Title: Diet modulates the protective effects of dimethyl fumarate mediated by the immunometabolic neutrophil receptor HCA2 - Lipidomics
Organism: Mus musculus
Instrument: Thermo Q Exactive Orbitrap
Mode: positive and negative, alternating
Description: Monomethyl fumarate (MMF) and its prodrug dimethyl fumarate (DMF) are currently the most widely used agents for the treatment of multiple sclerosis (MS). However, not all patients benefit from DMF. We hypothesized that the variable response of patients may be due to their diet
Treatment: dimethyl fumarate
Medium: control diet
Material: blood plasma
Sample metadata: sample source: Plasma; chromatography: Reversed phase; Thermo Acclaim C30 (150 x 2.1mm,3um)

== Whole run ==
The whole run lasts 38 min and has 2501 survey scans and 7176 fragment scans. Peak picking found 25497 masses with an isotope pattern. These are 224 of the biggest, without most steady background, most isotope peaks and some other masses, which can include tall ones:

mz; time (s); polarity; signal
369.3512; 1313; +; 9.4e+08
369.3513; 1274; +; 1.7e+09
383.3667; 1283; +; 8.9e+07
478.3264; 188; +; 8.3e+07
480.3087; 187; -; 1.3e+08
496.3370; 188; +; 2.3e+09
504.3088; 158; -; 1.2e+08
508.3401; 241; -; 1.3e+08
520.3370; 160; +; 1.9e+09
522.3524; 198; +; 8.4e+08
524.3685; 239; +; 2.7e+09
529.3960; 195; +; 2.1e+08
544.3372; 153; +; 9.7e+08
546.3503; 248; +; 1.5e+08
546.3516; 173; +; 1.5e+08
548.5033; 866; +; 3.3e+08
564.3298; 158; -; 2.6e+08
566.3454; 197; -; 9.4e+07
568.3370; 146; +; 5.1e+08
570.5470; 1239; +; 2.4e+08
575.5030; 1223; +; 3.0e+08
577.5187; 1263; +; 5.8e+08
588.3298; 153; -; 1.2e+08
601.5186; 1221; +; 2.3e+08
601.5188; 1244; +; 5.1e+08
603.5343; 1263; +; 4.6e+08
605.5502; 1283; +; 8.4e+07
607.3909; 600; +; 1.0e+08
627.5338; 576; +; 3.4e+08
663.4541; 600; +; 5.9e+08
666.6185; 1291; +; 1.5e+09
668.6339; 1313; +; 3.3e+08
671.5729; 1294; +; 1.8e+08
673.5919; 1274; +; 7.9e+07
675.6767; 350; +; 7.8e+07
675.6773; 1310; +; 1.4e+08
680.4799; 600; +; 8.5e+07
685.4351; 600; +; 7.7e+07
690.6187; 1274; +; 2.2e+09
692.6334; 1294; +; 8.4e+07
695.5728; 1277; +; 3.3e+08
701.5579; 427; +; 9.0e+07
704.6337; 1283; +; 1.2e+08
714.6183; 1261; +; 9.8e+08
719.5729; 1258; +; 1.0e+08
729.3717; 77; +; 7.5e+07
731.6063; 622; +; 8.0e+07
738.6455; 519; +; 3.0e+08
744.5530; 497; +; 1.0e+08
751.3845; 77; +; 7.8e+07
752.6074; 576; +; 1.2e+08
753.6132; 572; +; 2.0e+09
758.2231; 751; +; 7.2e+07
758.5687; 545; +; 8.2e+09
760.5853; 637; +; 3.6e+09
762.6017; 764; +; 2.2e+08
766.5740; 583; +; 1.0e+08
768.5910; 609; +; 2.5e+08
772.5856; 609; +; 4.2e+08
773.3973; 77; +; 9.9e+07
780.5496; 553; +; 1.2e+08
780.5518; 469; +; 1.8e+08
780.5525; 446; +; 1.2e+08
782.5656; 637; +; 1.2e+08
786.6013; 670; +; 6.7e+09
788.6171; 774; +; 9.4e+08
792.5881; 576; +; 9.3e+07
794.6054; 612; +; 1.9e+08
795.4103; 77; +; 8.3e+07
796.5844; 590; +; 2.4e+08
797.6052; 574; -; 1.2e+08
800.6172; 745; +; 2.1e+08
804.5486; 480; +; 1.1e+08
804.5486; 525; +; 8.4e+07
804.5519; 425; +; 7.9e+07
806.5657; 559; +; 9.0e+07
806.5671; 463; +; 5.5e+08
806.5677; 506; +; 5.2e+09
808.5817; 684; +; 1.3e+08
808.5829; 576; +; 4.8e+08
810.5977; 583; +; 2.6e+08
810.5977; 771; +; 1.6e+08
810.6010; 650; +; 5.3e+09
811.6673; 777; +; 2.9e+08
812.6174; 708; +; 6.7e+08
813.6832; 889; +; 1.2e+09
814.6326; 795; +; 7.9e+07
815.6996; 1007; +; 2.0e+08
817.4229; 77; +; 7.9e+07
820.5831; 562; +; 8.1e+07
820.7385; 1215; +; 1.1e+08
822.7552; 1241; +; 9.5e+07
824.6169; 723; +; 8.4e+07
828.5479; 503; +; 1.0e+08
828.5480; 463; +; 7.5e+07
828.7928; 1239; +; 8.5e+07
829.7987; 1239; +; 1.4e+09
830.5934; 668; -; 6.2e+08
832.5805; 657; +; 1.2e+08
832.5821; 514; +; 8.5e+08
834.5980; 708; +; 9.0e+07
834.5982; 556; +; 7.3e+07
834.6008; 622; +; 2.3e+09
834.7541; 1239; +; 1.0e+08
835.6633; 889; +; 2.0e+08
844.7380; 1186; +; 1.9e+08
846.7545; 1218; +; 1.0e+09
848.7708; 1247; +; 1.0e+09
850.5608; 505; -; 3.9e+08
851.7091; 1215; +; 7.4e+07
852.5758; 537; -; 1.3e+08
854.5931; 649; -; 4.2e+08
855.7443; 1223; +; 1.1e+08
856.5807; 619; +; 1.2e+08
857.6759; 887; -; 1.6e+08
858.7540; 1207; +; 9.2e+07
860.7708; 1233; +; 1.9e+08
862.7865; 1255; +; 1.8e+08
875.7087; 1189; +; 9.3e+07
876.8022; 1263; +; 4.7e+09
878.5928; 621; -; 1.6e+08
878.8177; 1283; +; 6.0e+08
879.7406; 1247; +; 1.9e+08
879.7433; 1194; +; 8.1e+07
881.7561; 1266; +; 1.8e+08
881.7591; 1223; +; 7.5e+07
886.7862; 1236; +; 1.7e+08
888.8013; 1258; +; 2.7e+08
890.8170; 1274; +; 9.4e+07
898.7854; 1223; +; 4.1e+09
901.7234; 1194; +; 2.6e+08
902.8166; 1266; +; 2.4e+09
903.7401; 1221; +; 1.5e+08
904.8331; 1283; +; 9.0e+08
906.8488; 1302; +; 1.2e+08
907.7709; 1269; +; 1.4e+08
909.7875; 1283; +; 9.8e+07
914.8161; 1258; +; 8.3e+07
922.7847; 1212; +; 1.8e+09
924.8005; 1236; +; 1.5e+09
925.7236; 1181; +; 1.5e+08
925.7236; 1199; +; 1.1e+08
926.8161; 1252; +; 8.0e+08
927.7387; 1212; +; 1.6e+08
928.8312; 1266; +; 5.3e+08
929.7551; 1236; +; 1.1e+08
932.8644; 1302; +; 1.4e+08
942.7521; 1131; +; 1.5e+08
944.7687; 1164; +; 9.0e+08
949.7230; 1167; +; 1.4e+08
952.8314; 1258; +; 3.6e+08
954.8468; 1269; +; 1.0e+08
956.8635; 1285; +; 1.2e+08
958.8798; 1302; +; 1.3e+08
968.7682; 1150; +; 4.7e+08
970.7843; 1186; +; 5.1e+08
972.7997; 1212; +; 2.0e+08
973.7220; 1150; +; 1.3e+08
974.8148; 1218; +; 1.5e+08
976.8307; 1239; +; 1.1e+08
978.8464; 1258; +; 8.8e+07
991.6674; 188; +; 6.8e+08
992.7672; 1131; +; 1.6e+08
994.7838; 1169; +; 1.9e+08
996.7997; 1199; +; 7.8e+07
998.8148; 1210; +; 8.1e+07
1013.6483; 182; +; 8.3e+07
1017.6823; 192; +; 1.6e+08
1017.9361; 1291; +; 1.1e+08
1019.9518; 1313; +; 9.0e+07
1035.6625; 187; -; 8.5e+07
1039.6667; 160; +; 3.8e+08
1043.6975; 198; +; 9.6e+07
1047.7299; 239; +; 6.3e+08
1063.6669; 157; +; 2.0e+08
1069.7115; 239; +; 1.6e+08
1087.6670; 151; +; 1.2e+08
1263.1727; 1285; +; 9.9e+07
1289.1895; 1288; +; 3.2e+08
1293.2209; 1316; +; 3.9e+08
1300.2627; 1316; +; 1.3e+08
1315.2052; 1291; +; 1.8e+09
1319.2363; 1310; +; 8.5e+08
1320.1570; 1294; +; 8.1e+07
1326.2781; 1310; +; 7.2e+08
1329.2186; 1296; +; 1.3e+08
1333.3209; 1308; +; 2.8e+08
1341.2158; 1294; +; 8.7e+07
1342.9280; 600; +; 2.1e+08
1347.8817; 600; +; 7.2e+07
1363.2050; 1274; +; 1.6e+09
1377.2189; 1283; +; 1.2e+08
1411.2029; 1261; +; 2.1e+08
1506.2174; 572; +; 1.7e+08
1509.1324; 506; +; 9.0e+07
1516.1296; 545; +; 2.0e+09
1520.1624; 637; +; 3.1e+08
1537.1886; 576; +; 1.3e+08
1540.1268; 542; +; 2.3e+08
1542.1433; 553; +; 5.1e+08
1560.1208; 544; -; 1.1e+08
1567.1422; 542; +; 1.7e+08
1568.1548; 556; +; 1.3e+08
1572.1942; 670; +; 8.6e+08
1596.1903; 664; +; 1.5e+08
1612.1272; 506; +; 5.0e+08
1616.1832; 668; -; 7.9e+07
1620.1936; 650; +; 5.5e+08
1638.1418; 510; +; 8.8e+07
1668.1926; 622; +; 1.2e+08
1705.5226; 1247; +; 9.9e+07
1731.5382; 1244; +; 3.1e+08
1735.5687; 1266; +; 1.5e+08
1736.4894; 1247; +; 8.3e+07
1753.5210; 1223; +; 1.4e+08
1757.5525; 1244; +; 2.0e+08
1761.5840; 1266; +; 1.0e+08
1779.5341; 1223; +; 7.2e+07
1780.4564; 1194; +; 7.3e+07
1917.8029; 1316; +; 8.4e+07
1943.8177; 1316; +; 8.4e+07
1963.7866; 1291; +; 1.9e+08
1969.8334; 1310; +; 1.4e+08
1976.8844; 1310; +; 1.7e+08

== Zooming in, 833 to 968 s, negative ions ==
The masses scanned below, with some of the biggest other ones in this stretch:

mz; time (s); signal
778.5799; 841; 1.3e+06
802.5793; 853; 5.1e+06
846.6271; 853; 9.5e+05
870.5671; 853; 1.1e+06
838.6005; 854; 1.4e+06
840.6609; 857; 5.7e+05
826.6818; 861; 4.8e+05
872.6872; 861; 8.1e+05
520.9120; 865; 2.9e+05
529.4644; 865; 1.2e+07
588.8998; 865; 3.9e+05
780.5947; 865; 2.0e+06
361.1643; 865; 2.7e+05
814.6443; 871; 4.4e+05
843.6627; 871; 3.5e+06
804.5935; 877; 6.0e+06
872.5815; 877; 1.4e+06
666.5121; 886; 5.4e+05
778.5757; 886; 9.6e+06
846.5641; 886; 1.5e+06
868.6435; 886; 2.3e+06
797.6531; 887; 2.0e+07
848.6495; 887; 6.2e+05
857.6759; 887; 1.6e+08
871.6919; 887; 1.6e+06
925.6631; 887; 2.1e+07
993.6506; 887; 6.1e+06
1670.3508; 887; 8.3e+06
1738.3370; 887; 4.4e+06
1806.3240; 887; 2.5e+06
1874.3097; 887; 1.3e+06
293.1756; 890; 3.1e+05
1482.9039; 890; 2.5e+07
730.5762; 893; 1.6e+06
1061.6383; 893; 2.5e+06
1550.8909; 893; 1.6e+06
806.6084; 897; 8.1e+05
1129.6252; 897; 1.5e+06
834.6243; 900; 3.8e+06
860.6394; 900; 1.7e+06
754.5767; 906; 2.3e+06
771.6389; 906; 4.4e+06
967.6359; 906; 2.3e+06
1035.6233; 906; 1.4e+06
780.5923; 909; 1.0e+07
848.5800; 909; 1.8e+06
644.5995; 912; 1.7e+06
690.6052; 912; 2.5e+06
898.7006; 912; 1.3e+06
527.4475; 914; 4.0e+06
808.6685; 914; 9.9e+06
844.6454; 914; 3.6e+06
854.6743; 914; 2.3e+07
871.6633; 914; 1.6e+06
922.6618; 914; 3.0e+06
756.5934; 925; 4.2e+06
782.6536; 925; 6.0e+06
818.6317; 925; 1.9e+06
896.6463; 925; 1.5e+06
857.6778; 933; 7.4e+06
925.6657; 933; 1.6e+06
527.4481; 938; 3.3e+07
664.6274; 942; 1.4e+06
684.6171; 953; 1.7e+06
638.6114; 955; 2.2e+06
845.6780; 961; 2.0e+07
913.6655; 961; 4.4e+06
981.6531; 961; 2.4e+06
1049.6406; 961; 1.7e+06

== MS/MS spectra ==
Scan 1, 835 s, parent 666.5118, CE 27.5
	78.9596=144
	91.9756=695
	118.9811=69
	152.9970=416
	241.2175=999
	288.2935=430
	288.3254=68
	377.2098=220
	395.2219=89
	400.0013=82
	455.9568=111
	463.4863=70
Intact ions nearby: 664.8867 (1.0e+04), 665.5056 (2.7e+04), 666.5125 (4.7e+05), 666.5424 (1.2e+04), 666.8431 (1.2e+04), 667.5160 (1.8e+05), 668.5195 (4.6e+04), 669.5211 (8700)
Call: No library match. Tentative formulas, best first: C35H73NO8P-, score 0.34.

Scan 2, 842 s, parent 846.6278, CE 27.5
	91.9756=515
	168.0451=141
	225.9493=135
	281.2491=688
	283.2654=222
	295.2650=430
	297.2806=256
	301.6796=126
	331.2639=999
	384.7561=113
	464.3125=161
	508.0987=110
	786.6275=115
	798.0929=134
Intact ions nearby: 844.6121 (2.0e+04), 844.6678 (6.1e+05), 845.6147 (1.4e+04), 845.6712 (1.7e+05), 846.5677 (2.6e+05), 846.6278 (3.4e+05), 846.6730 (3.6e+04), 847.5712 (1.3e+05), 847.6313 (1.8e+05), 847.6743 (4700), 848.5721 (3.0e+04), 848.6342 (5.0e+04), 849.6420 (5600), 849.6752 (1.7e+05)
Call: Likely formula C45H88NO8P ([M+HCOO]-, ion C46H89NO10P-). Estimated probability 0.78. Likely class: Glycerophospholipids. A better scan would help confirm this.
Peak formulas, by exact mass: 331.2639 = C22H35O2-; 297.2806 = C19H37O2-; 295.2650 = C19H35O2-; 283.2654 = C18H35O2-; 281.2491 = C18H33O2-; 168.0451 = C11H6NO-

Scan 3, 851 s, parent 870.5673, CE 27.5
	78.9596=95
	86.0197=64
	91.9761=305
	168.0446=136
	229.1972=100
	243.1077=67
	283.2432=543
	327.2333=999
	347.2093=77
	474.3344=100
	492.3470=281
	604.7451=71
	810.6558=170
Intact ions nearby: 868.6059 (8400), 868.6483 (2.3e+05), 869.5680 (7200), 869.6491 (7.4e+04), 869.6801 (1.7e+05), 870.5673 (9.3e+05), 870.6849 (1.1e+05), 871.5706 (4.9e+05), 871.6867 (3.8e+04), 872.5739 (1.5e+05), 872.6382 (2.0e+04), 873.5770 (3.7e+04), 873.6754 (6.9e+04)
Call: Probably PE O-42:7, C47H82NO7P, as [M-H+HCOONa]-. This ion alone may not settle the call. Estimated probability 0.75.
Peak formulas, by exact mass: 229.1972 = C17H25-; 78.9596 = O3P-

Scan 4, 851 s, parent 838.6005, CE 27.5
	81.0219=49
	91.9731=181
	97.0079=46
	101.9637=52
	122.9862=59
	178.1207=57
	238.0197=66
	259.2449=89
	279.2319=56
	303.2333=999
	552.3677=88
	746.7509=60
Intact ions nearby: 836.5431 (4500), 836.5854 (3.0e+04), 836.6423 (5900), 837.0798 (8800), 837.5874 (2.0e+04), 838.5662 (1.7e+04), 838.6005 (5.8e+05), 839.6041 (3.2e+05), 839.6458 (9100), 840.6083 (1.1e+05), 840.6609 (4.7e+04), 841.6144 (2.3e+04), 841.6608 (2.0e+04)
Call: Likely formula C46H84NO7P ([M+HCOO]-, ion C47H85NO9P-). Estimated probability 0.70. Likely class: Glycerophospholipids.
Peak formulas, by exact mass: 552.3677 = C27H55NO8P-; 303.2333 = C20H31O2-; 279.2319 = C18H31O2-; 259.2449 = C19H31-; 122.9862 = C2H4O4P-

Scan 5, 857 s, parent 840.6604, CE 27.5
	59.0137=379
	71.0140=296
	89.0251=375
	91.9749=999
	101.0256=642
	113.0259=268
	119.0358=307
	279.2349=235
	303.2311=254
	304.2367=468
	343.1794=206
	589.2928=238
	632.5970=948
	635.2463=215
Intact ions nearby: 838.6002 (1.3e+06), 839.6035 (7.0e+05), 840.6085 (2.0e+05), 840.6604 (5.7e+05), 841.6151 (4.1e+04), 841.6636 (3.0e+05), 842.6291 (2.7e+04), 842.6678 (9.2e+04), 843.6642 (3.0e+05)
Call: Tentative composition C48H90NO10-. Estimated probability 0.65.
Peak formulas, by exact mass: 632.5970 = C41H78NO3-; 279.2349 = C18H31O2-; 119.0358 = C4H7O4-; 113.0259 = C5H5O3-; 101.0256 = C4H5O3-; 89.0251 = C3H5O3-; 71.0140 = C3H3O2-; 59.0137 = C2H3O2-

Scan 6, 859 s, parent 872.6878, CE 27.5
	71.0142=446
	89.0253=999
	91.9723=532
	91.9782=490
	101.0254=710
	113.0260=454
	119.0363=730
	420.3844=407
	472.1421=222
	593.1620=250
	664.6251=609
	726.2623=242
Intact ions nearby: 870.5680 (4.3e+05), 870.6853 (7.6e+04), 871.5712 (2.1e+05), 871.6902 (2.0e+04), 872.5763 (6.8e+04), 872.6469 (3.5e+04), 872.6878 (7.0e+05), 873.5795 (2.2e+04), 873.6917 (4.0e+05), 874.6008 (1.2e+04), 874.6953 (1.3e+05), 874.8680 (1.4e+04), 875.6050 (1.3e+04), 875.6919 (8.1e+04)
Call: Tentative composition C49H94NO11-. Estimated probability 0.75.
Peak formulas, by exact mass: 664.6251 = C42H82NO4-; 420.3844 = C27H50NO2-; 119.0363 = C4H7O4-; 113.0260 = C5H5O3-; 101.0254 = C4H5O3-; 89.0253 = C3H5O3-; 71.0142 = C3H3O2-

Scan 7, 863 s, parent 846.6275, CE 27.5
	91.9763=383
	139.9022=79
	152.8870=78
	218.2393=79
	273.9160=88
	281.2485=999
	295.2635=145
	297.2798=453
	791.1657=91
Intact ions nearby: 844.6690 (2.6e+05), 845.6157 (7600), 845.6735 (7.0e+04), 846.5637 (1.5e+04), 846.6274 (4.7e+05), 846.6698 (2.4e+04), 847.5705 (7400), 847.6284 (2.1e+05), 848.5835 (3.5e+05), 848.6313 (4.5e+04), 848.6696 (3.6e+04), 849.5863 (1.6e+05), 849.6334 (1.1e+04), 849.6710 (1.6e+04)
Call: Likely formula C45H88NO8P ([M+HCOO]-, ion C46H89NO10P-). Estimated probability 0.75. Likely class: Glycerophospholipids. A better scan would help confirm this.
Peak formulas, by exact mass: 297.2798 = C19H37O2-; 295.2635 = C19H35O2-; 281.2485 = C18H33O2-

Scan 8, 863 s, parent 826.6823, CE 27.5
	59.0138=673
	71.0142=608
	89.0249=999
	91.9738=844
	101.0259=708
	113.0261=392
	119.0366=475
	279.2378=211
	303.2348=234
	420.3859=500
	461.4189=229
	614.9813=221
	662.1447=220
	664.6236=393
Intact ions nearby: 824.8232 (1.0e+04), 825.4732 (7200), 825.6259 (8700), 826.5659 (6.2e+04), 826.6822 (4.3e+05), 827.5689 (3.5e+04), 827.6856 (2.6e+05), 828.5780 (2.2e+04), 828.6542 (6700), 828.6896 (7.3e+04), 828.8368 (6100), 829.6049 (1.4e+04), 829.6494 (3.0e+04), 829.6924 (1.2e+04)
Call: Probably HexCer 42:1;O3, C48H93NO9, as [M-H]-. A better scan would help confirm this. Estimated probability 0.85.
Peak formulas, by exact mass: 664.6236 = C42H82NO4-; 461.4189 = C27H57O5-; 420.3859 = C27H50NO2-; 303.2348 = C20H31O2-; 119.0366 = C4H7O4-; 101.0259 = C4H5O3-; 89.0249 = C3H5O3-; 71.0142 = C3H3O2-; 59.0138 = C2H3O2-

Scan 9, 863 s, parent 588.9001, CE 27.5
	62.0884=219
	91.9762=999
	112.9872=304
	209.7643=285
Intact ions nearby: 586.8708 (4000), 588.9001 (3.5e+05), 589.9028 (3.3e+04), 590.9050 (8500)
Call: Reads as inorganic or metal-containing ion. Estimated probability 0.65.

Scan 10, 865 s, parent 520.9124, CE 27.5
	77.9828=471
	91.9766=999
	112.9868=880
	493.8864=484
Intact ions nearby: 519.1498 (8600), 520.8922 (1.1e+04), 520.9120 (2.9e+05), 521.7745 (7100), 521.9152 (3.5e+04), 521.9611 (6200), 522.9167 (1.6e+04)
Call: Reads as inorganic or metal-containing ion. Estimated probability 0.65.

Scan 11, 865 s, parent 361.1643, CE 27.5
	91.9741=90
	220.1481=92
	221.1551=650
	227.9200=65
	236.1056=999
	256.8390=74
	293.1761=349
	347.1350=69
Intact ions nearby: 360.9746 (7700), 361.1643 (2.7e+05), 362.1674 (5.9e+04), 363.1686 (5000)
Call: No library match. Tentative formulas, best first: C20H25O6-, score 0.73. If right, neutral C20H26O6, [M-H]-.

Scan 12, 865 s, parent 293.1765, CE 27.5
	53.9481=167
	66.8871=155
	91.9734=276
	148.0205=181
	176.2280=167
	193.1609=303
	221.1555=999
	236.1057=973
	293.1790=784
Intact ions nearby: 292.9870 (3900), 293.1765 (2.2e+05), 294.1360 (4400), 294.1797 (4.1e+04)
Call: Likely formula C17H26O4 ([M-H]-, ion C17H25O4-). Estimated probability 0.94.
Peak formulas, by exact mass: 293.1790 = C17H25O4- (precursor); 221.1555 = C14H21O2- (loss of C3H4O2); 193.1609 = C13H21O-
Structure candidates for C17H26O4 [M-H]-, most likely first: CC(C)(C)C1=CC(O)(CCC(=O)O)C=C(C(C)(C)C)C1=O (0.09); CCOC(=O)C1=CC(O)(C(C)(C)C)C(=O)C(C(C)(C)C)=C1 (0.03); other (0.88)

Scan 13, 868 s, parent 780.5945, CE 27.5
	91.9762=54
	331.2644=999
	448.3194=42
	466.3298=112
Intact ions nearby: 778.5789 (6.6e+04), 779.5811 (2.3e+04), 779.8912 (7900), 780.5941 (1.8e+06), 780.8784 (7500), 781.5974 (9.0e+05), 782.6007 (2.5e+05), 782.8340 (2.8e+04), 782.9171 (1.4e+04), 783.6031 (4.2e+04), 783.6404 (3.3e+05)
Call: Probably PE O-40:4, C45H84NO7P, as [M-H]-. Estimated probability 0.80.
Peak formulas, by exact mass: 466.3298 = C23H49NO6P-; 448.3194 = C23H47NO5P-; 331.2644 = C22H35O2-

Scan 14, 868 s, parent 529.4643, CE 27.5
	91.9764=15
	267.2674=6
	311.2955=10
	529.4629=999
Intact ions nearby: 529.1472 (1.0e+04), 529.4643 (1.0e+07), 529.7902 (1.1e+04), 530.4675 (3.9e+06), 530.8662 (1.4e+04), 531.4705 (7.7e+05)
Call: Tentative composition C35H61O3-.

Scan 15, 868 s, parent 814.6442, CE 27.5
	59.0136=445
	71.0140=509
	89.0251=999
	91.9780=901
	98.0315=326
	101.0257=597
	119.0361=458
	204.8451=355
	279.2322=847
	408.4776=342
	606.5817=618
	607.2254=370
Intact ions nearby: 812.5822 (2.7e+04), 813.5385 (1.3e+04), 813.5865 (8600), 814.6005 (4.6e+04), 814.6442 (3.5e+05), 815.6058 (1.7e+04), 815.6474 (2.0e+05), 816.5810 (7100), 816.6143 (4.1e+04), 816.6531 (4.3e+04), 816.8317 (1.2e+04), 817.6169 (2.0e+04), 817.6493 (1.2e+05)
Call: Tentative composition C46H88NO10-. This ion alone may not settle the call. Estimated probability 0.81.
Peak formulas, by exact mass: 606.5817 = C39H76NO3-; 279.2322 = C18H31O2-; 119.0361 = C4H7O4-; 101.0257 = C4H5O3-; 89.0251 = C3H5O3-; 71.0140 = C3H3O2-; 59.0136 = C2H3O2-

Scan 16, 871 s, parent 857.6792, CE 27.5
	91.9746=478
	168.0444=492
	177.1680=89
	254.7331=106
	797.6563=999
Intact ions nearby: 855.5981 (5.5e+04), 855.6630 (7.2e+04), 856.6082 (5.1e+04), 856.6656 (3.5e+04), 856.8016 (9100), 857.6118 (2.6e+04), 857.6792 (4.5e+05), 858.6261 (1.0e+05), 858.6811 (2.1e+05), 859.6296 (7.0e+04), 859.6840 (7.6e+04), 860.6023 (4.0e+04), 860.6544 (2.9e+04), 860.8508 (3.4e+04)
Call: sphingomyelin; SM 42:2;O2; C47H93N2O6P; [M+HCOO]-.
Peak formulas, by exact mass: 797.6563 = C46H90N2O6P- (loss of C2H4O2); 168.0444 = C4H11NO4P-

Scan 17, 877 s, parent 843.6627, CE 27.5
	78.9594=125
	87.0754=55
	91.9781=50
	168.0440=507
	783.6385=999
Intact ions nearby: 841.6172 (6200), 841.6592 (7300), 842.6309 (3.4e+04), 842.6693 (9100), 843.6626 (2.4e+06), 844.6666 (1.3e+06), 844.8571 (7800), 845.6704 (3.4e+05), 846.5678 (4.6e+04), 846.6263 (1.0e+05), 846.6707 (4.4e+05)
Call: [M+HCOO]- of SM 41:2;O2, C46H91N2O6P (rule-based lipid annotation). Only the total of carbons and double bonds is known.
Peak formulas, by exact mass: 783.6385 = C45H88N2O6P- (loss of C2H4O2); 168.0440 = C4H11NO4P-; 78.9594 = O3P-

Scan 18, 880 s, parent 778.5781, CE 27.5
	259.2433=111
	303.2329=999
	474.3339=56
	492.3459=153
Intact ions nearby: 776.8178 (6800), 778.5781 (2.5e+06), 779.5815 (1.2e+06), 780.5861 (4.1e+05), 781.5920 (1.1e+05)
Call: Likely formula C45H82NO7P ([M-H]-, ion C45H81NO7P-). Estimated probability 0.99. Likely class: Glycerophospholipids.
Peak formulas, by exact mass: 492.3459 = C25H51NO6P-; 474.3339 = C25H49NO5P-; 303.2329 = C20H31O2-; 259.2433 = C19H31-

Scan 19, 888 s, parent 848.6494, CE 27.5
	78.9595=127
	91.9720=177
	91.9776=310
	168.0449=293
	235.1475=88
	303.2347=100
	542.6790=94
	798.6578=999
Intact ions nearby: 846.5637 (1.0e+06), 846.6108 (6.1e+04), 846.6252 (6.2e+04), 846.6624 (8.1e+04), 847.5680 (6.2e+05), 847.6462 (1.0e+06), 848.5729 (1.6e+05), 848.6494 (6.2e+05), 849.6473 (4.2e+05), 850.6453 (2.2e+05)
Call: Tentative composition C47H93ClN2O6P-. The selected precursor is its M+1 isotope peak.

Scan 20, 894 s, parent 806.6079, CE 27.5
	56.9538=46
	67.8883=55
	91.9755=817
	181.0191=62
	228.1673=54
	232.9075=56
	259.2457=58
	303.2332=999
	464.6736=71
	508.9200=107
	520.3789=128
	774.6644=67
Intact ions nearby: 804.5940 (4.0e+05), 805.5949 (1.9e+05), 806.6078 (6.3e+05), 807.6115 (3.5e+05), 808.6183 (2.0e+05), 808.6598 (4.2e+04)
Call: Likely formula C47H86NO7P ([M-H]-, ion C47H85NO7P-). Estimated probability 0.80. Likely class: Glycerophospholipids.
Peak formulas, by exact mass: 520.3789 = C27H55NO6P-; 303.2332 = C20H31O2-; 259.2457 = C19H31-

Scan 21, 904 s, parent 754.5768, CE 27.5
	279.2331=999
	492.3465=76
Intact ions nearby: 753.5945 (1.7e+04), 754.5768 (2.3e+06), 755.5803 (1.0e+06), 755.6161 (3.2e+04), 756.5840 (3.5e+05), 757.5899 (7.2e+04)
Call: Lipid PE O-38:3 (C43H82NO7P, [M-H]-); chains and positions are not fixed. Estimated probability 0.92.
Peak formulas, by exact mass: 492.3465 = C25H51NO6P-; 279.2331 = C18H31O2-

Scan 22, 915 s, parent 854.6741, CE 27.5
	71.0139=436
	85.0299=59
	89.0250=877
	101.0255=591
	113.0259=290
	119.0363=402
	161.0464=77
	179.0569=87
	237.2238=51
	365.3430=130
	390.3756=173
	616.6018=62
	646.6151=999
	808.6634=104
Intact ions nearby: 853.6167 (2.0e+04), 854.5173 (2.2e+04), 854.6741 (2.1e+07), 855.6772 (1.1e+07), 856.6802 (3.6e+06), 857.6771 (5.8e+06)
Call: Ion formula C49H92NO10-; adduct and structure open. Estimated probability 0.99.
Peak formulas, by exact mass: 808.6634 = C48H90NO8- (loss of CH2O2); 646.6151 = C42H80NO3-; 616.6018 = C41H78NO2-; 390.3756 = C26H48NO-; 365.3430 = C24H45O2-; 237.2238 = C16H29O-; 179.0569 = C6H11O6-; 161.0464 = C6H9O5-; 119.0363 = C4H7O4-; 113.0259 = C5H5O3-; 101.0255 = C4H5O3-; 89.0250 = C3H5O3-; 85.0299 = C4H5O2-; 71.0139 = C3H3O2-

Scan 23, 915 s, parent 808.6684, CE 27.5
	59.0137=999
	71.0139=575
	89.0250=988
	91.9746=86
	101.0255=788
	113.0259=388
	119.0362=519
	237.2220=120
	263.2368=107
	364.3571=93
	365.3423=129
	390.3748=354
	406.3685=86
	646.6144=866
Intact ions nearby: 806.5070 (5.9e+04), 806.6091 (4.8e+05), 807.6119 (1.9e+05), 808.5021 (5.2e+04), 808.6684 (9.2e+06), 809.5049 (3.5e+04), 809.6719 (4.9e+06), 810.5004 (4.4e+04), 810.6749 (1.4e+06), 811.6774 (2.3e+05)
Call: Elutes with scan 22, and the two masses fit one molecule, C48H91NO8, as [M+HCOO]- there and [M-H]- here. That would make the ion C48H90NO8-.
Peak formulas, by exact mass: 646.6144 = C42H80NO3-; 406.3685 = C26H48NO2-; 390.3748 = C26H48NO-; 365.3423 = C24H45O2-; 364.3571 = C24H46NO-; 263.2368 = C18H31O-; 237.2220 = C16H29O-; 119.0362 = C4H7O4-; 113.0259 = C5H5O3-; 101.0255 = C4H5O3-; 89.0250 = C3H5O3-; 71.0139 = C3H3O2-; 59.0137 = C2H3O2-

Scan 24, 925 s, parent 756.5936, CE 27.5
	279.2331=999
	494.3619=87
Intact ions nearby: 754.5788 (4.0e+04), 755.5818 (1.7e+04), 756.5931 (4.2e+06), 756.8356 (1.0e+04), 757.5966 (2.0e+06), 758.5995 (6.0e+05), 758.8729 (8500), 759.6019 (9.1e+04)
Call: Likely formula C43H84NO7P ([M-H]-, ion C43H83NO7P-). Estimated probability 1.00. Likely class: Glycerophospholipids.
Peak formulas, by exact mass: 494.3619 = C25H53NO6P-; 279.2331 = C18H31O2-

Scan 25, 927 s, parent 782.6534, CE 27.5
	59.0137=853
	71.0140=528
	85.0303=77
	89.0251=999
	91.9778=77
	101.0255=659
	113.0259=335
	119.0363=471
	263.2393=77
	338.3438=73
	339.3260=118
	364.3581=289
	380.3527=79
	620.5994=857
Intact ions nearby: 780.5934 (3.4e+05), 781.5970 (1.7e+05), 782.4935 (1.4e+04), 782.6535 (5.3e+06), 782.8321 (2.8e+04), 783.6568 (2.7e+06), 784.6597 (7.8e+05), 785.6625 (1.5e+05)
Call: Lipid HexCer 40:1;O2 (C46H89NO8, [M-H]-); chains and positions are not fixed. Estimated probability 0.96.
Peak formulas, by exact mass: 620.5994 = C40H78NO3-; 380.3527 = C24H46NO2-; 364.3581 = C24H46NO-; 339.3260 = C22H43O2-; 338.3438 = C22H44NO-; 263.2393 = C18H31O-; 119.0363 = C4H7O4-; 113.0259 = C5H5O3-; 101.0255 = C4H5O3-; 89.0251 = C3H5O3-; 85.0303 = C4H5O2-; 71.0140 = C3H3O2-; 59.0137 = C2H3O2-

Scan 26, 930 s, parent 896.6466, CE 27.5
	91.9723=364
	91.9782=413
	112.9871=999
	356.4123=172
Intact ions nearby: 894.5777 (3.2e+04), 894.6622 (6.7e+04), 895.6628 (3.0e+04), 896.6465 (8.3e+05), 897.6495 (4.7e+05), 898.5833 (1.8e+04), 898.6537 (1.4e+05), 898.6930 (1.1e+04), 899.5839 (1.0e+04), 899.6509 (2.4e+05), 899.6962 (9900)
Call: Appears at about the same time as scan 25, and the two masses fit one molecule, C46H89NO8, as [M-H]- there and [M+CF3COO]- here. Lipid HexCer 40:1;O2 (C46H89NO8, [M+CF3COO]-); chains and positions are not fixed. This ion alone may not settle the call. Estimated probability 0.90.

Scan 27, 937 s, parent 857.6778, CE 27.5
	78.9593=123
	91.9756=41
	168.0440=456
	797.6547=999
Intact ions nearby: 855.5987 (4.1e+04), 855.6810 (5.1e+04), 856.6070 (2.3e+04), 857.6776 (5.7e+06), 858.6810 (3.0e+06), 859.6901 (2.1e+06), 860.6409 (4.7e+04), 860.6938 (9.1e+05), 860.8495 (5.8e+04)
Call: Level 3: SM 42:2;O2 | C47H93N2O6P | [M+HCOO]-. Only the total of carbons and double bonds is known.
Peak formulas, by exact mass: 797.6547 = C46H90N2O6P- (loss of C2H4O2); 168.0440 = C4H11NO4P-; 78.9593 = O3P-

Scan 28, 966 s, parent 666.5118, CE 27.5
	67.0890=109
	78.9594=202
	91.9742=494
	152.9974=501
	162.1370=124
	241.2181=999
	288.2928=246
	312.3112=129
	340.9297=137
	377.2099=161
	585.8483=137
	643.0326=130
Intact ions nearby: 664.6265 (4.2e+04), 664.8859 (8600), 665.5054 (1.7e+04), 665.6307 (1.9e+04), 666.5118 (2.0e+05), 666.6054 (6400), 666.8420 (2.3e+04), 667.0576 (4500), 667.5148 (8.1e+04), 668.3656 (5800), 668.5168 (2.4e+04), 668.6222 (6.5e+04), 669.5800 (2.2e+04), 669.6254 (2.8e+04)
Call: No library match. Tentative formulas, best first: C35H73NO8P-, score 0.40.

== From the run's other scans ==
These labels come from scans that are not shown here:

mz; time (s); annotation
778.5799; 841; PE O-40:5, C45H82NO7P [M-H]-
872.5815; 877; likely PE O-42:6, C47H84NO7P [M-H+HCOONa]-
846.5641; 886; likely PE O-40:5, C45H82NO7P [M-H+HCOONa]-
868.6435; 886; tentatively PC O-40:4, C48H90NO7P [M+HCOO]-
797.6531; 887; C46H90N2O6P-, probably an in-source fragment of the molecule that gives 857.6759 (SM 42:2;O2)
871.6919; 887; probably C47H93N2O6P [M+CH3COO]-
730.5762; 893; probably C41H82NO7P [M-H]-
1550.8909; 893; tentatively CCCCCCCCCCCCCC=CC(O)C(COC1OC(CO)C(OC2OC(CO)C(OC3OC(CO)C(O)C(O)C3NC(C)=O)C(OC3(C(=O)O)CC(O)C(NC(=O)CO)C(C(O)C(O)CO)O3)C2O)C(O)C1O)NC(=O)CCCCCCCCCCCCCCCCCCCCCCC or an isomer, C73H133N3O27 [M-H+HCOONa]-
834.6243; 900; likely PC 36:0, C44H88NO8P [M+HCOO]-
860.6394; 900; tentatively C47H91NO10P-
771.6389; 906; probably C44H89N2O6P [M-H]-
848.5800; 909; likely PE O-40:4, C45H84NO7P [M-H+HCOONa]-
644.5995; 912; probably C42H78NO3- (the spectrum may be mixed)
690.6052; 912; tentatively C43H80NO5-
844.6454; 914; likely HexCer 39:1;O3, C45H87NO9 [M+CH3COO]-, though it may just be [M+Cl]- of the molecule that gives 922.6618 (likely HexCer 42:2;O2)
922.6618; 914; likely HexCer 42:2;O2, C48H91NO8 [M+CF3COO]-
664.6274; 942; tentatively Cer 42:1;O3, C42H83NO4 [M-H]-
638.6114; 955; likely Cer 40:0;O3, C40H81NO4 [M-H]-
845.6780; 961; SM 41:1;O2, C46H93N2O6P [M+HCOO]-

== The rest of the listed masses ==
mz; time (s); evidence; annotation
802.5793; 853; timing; probably [M-H]- of the molecule that gives 870.5671 (likely PE O-42:7)
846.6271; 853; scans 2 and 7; probably C45H88NO8P [M+HCOO]-
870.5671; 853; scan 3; likely PE O-42:7, C47H82NO7P [M-H+HCOONa]-
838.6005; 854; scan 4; probably C46H84NO7P [M+HCOO]-
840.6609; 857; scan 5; tentatively C48H90NO10-
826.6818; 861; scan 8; likely HexCer 42:1;O3, C48H93NO9 [M-H]-
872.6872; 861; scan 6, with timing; probably [M+HCOO]- of the molecule that gives 826.6818 (likely HexCer 42:1;O3)
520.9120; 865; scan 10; probably an inorganic or metal-containing ion
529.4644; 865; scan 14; tentatively C35H61O3-
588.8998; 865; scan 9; probably an inorganic or metal-containing ion
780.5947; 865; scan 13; likely PE O-40:4, C45H84NO7P [M-H]-
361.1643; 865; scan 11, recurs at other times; unlabelled (perhaps background, or a peak's tail)
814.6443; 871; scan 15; tentatively C46H88NO10-
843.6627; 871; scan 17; SM 41:2;O2, C46H91N2O6P [M+HCOO]-
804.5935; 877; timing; probably [M-H]- of the molecule that gives 872.5815 (likely PE O-42:6)
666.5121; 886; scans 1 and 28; unlabelled
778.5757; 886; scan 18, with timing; probably [M-H]- of the molecule that gives 846.5641 (likely PE O-40:5)
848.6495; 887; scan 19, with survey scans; probably an isotope peak of 847.6466
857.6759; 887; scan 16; SM 42:2;O2, C47H93N2O6P [M+HCOO]-
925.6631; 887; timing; probably [M+HCOO+HCOONa]- of the molecule that gives 857.6759 (SM 42:2;O2)
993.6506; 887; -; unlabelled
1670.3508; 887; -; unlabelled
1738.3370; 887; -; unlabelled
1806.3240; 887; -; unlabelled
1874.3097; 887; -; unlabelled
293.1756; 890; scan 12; probably C17H26O4 [M-H]-
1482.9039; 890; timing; probably [M-H]- of the molecule that gives 1550.8909 (C73H133N3O27)
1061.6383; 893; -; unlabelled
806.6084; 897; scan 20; probably C47H86NO7P [M-H]-
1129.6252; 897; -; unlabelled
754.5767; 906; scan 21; PE O-38:3, C43H82NO7P [M-H]-
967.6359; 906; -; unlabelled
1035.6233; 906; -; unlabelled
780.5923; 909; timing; probably [M-H]- of the molecule that gives 848.5800 (likely PE O-40:4)
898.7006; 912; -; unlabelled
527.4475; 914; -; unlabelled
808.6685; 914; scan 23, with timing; probably [M-H]- of the molecule that gives 922.6618 (likely HexCer 42:2;O2)
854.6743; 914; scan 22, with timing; probably [M+HCOO]- of the molecule that gives 922.6618 (likely HexCer 42:2;O2)
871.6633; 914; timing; probably [M+NO3]- of the molecule that gives 922.6618 (likely HexCer 42:2;O2)
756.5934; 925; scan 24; probably C43H84NO7P [M-H]-
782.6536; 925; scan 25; HexCer 40:1;O2, C46H89NO8 [M-H]-
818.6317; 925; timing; probably [M+Cl]- of the molecule that gives 782.6536 (HexCer 40:1;O2)
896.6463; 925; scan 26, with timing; probably [M+CF3COO]- of the molecule that gives 782.6536 (HexCer 40:1;O2)
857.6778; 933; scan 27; SM 42:2;O2, C47H93N2O6P [M+HCOO]-
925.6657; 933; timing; probably [M+HCOO+HCOONa]- of the molecule that gives 857.6778 (SM 42:2;O2)
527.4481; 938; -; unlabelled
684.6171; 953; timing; probably [M+HCOO]- of the molecule that gives 638.6114 (likely Cer 40:0;O3)
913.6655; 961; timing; probably [M+HCOO+HCOONa]- of the molecule that gives 845.6780 (SM 41:1;O2)
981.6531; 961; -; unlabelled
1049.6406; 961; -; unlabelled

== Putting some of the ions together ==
- At 853 s, 2 masses probably come from one molecule, likely PE O-42:7 (C47H82NO7P): 870.5671 [M-H+HCOONa]- and 802.5793 [M-H]-.
- At 861 s, 2 masses probably come from one molecule, likely HexCer 42:1;O3 (C48H93NO9): 826.6818 [M-H]- and 872.6872 [M+HCOO]-.
- At 877 s, 2 masses probably come from one molecule, likely PE O-42:6 (C47H84NO7P): 872.5815 [M-H+HCOONa]- and 804.5935 [M-H]-.
- At 886 s, 2 masses probably come from one molecule, likely PE O-40:5 (C45H82NO7P): 846.5641 [M-H+HCOONa]- and 778.5757 [M-H]-.
- At 887 s, 3 masses probably come from one molecule, SM 42:2;O2 (C47H93N2O6P): 857.6759 [M+HCOO]-, 925.6631 [M+HCOO+HCOONa]- and 797.6531 fragment.
- At 893 s, 2 masses probably come from one molecule, tentatively CCCCCCCCCCCCCC=CC(O)C(COC1OC(CO)C(OC2OC(CO)C(OC3OC(CO)C(O)C(O)C3NC(C)=O)C(OC3(C(=O)O)CC(O)C(NC(=O)CO)C(C(O)C(O)CO)O3)C2O)C(O)C1O)NC(=O)CCCCCCCCCCCCCCCCCCCCCCC or an isomer (C73H133N3O27): 1550.8909 [M-H+HCOONa]- and 1482.9039 [M-H]-.
- At 909 s, 2 masses probably come from one molecule, likely PE O-40:4 (C45H84NO7P): 848.5800 [M-H+HCOONa]- and 780.5923 [M-H]-.
- At 914 s, 4 masses probably come from one molecule, likely HexCer 42:2;O2 (C48H91NO8): 922.6618 [M+CF3COO]-, 808.6685 [M-H]-, 854.6743 [M+HCOO]- and 871.6633 [M+NO3]-.
- At 925 s, 3 masses probably come from one molecule, HexCer 40:1;O2 (C46H89NO8): 782.6536 [M-H]-, 818.6317 [M+Cl]- and 896.6463 [M+CF3COO]-.
- At 933 s, 2 masses probably come from one molecule, SM 42:2;O2 (C47H93N2O6P): 857.6778 [M+HCOO]- and 925.6657 [M+HCOO+HCOONa]-.
- At 955 s, 2 masses probably come from one molecule, likely Cer 40:0;O3 (C40H81NO4): 638.6114 [M-H]- and 684.6171 [M+HCOO]-.
- At 961 s, 2 masses probably come from one molecule, SM 41:1;O2 (C46H93N2O6P): 845.6780 [M+HCOO]- and 913.6655 [M+HCOO+HCOONa]-.